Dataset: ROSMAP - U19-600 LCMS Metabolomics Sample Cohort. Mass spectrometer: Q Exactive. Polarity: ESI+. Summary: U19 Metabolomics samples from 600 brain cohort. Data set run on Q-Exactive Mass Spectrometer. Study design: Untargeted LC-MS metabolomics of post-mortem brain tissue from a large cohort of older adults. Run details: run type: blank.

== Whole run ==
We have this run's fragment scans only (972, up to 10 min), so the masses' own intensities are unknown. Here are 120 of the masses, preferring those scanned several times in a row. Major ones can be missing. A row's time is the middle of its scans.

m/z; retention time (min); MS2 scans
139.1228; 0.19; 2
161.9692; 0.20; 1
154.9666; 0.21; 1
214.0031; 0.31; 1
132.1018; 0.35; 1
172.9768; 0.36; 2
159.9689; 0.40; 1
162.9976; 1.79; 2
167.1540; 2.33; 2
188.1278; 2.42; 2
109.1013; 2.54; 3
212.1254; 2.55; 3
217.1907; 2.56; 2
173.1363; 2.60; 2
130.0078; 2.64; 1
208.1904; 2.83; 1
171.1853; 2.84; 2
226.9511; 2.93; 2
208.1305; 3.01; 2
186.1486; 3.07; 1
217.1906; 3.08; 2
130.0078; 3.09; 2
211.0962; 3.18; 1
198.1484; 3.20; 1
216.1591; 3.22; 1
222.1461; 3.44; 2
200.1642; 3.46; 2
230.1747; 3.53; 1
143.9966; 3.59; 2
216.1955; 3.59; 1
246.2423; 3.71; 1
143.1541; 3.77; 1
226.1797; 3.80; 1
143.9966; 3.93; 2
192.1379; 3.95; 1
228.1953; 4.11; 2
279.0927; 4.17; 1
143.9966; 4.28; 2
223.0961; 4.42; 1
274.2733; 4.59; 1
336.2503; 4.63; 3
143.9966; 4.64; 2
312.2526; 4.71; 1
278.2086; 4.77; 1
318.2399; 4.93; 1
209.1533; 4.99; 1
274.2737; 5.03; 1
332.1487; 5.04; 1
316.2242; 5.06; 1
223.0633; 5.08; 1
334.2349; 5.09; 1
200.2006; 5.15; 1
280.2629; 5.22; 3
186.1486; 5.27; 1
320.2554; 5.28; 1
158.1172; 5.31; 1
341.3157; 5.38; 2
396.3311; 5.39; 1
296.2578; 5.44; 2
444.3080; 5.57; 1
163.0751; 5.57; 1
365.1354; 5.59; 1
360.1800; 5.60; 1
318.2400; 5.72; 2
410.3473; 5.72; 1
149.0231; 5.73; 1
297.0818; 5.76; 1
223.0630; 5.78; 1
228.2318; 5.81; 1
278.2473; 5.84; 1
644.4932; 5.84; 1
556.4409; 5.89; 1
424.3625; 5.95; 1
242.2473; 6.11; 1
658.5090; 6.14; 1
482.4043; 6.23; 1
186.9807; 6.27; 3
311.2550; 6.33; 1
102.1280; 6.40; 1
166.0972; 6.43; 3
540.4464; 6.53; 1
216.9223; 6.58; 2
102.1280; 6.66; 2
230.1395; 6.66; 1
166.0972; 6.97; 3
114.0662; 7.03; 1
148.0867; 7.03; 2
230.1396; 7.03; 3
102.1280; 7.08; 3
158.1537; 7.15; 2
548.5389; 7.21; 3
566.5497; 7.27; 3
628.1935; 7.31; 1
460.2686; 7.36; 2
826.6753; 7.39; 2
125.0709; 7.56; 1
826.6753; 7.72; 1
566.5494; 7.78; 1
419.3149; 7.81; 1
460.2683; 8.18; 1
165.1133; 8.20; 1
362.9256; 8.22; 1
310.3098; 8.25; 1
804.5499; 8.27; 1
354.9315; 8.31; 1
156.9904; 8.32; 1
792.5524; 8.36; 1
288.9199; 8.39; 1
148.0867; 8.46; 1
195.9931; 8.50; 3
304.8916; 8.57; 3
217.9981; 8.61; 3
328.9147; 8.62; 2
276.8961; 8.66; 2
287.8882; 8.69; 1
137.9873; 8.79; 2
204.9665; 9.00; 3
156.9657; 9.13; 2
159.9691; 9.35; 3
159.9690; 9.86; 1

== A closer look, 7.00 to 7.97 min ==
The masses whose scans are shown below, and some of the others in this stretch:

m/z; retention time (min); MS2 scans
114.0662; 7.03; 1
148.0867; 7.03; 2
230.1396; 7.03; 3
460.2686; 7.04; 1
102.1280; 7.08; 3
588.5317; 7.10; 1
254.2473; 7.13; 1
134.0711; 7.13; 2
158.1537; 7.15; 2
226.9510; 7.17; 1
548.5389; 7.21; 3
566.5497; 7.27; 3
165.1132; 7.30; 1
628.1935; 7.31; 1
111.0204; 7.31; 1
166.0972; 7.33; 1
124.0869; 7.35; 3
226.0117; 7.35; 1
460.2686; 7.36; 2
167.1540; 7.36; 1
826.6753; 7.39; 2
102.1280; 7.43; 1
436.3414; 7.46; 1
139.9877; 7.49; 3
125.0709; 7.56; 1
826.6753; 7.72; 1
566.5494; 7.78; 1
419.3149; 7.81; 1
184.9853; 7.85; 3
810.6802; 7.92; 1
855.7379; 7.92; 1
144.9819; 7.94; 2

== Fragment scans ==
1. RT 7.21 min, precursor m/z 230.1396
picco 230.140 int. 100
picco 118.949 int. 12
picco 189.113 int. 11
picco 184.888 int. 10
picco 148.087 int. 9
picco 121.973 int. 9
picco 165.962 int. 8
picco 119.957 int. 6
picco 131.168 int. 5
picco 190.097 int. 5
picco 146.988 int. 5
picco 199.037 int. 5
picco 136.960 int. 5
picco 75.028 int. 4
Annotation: Tentative composition C12H16N5+. This scan alone may not settle the call.

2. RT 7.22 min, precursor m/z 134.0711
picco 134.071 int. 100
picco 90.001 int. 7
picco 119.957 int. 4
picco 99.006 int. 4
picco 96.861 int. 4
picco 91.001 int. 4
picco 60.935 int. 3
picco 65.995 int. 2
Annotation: Tentative composition C7H8N3+. This scan alone may not settle the call.

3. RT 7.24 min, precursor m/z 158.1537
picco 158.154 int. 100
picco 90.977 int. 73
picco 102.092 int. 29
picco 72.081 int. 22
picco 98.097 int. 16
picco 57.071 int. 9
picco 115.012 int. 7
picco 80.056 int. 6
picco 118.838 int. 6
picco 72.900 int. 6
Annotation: Likely formula C9H19NO ([M+H]+, ion C9H20NO+).
Fragment ions: 57.071 C4H9+; 72.081 C4H10N+ loss of C5H10O; 98.097 C6H12N+ loss of C3H8O; 102.092 C5H12NO+ loss of C4H8; 158.154 precursor
Candidates for C9H19NO [M+H]+, with the chance of each: 3-methyl-N-(2-methylpropyl)butanamide, CC(C)CNC(=O)CC(C)C, p=0.04; N,N-dibutylformamide, CCCCN(C=O)CCCC, p=0.04; N-(2-methylpropyl)pentanamide, CCCCC(=O)NCC(C)C, p=0.04; something else, p=0.88

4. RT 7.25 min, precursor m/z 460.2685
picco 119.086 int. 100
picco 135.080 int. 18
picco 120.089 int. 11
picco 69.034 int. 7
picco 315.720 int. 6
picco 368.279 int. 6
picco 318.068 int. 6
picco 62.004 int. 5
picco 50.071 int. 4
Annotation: Tentative composition C26H38NO6+. This scan alone may not settle the call.
Fragment ions: 69.034 C4H5O+; 119.086 C9H11+; 135.080 C9H11O+

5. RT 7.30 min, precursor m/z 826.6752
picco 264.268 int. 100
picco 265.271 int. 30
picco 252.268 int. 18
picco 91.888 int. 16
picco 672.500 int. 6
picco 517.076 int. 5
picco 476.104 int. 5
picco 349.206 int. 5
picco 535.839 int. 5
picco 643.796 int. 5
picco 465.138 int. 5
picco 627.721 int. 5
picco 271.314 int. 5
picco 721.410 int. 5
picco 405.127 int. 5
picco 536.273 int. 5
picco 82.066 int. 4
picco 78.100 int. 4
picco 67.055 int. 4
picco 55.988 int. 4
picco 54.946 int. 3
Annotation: Likely the lipid HexCer 42:2;O3 (C48H91NO9, [M+H]+). This scan alone may not settle the call.
Fragment ions: 82.066 C5H8N+; 252.268 C17H34N+; 264.268 C18H34N+

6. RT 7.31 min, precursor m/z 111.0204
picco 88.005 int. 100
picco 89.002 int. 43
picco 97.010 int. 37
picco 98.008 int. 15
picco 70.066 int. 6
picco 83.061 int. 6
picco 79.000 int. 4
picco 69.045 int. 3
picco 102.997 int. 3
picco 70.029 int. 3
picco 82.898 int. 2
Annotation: Unknown.

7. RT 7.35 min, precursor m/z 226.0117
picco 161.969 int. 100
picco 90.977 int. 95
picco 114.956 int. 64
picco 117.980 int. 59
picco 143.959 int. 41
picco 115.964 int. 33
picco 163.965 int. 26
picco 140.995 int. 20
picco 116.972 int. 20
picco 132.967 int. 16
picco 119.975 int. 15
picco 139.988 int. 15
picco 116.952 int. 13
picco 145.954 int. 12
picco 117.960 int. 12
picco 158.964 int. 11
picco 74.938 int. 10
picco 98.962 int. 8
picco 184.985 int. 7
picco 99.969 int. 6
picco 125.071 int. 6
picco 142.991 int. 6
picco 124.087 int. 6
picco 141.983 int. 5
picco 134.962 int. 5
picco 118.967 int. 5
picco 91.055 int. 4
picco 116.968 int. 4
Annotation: Reads as inorganic or metal-containing ion.

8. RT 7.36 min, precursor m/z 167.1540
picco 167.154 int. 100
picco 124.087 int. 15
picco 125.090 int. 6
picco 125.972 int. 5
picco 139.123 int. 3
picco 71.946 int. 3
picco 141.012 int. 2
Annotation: Tentative composition C10H19N2+. This scan alone may not settle the call.

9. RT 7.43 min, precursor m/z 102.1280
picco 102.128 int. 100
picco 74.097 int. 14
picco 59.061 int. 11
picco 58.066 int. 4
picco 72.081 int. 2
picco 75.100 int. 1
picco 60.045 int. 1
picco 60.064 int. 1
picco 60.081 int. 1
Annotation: [M+H]+ of C6H15N, probably Triethylamine, CCN(CC)CC.
Fragment ions: 58.066 C3H8N+ loss of C3H8; 60.081 C3H10N+ loss of C3H6; 72.081 C4H10N+ loss of C2H6; 74.097 C4H12N+ loss of C2H4; 102.128 precursor
Candidates for C6H15N [M+H]+, with the chance of each: Triethylamine, CCN(CC)CC, p=0.80; something else, p=0.20

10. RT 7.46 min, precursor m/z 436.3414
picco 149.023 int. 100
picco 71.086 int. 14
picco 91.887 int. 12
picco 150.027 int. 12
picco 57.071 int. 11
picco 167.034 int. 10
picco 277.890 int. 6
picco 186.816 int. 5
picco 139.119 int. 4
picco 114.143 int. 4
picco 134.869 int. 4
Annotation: Likely formula C26H42O4 ([M+NH4]+, ion C26H46NO4+).
Fragment ions: 57.071 C4H9+; 71.086 C5H11+; 149.023 C8H5O3+; 167.034 C8H7O4+
Candidates for C26H42O4 [M+NH4]+, with the chance of each: Dinonyl phthalate, CCCCCCCCCOC(=O)c1ccccc1C(=O)OCCCCCCCCC, p=0.11; Octyl decyl phthalate, CCCCCCCCCCOC(=O)c1ccccc1C(=O)OCCCCCCCC, p=0.05; 1-O-heptyl 2-O-undecyl benzene-1,2-dicarboxylate, CCCCCCCCCCCOC(=O)c1ccccc1C(=O)OCCCCCCC, p=0.04; bis(2-ethylheptyl) benzene-1,2-dicarboxylate, CCCCCC(CC)COC(=O)c1ccccc1C(=O)OCC(CC)CCCCC, p=0.03; something else, p=0.77

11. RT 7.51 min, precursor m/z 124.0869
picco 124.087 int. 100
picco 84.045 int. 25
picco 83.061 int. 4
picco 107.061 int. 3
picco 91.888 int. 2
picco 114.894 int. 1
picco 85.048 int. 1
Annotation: Ion formula C6H10N3+; adduct and structure open.

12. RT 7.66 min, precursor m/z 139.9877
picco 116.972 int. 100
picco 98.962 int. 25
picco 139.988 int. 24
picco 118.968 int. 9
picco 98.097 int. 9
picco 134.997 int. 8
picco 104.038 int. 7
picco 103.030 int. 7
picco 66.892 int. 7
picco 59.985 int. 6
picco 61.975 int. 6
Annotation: Reads as inorganic or metal-containing ion. This scan alone may not settle the call.

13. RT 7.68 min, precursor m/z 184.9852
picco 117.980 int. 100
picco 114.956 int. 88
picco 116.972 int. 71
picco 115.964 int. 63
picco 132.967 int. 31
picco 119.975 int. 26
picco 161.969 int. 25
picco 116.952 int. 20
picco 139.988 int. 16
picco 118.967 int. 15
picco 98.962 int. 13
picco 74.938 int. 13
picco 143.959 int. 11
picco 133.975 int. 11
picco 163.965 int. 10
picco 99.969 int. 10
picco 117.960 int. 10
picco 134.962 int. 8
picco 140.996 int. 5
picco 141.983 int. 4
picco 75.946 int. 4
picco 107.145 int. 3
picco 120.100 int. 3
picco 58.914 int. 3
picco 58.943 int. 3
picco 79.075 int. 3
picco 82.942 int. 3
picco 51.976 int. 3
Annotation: Reads as inorganic or metal-containing ion.

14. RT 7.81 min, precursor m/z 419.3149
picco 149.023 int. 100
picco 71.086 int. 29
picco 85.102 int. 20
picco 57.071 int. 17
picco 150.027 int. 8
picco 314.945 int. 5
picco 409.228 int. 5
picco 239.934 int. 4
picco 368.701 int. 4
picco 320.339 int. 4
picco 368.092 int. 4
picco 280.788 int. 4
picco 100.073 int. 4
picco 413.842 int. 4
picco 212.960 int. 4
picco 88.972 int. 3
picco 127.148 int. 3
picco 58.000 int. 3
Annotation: Tentative composition C26H43O4+. This scan alone may not settle the call.
Fragment ions: 57.071 C4H9+; 71.086 C5H11+; 85.102 C6H13+; 149.023 C8H5O3+

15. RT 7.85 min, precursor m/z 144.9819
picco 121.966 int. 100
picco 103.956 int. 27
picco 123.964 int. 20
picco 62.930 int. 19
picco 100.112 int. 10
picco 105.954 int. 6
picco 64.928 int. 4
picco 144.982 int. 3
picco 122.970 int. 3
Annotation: Reads as inorganic or metal-containing ion.

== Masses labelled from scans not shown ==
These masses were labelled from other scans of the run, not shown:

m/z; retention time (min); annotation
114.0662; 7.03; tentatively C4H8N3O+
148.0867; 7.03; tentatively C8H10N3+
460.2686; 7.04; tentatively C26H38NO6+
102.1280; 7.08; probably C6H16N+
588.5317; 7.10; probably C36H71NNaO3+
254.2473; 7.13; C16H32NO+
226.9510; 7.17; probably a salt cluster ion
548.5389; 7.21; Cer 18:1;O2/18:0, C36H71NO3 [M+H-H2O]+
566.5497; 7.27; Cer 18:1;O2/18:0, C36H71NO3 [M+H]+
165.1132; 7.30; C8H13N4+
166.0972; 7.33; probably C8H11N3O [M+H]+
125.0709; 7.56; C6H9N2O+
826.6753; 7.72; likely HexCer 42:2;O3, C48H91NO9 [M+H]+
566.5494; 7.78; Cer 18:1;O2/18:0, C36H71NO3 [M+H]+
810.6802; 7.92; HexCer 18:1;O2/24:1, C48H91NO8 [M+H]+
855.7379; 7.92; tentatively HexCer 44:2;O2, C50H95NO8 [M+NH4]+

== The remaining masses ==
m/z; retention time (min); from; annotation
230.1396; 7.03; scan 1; tentatively C12H16N5+
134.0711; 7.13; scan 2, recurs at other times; tentatively C7H8N3+ (perhaps background, or a peak's tail)
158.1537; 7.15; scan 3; probably C9H19NO [M+H]+
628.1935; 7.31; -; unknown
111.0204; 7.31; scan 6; unknown
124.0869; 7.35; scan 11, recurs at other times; probably C6H10N3+ (perhaps background, or a peak's tail)
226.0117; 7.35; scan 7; probably an inorganic or metal-containing ion
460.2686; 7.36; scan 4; tentatively C26H38NO6+
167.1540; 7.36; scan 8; tentatively C10H19N2+
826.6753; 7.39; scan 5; likely HexCer 42:2;O3, C48H91NO9 [M+H]+
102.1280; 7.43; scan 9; likely Triethylamine, C6H15N [M+H]+, usually a lab contaminant
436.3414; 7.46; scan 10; probably C26H42O4 [M+NH4]+
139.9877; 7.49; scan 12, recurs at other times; probably an inorganic or metal-containing ion (perhaps background, or a peak's tail)
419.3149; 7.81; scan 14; tentatively C26H43O4+
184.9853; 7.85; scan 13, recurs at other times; probably an inorganic or metal-containing ion (perhaps background, or a peak's tail)
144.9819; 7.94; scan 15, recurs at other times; probably an inorganic or metal-containing ion (perhaps background, or a peak's tail)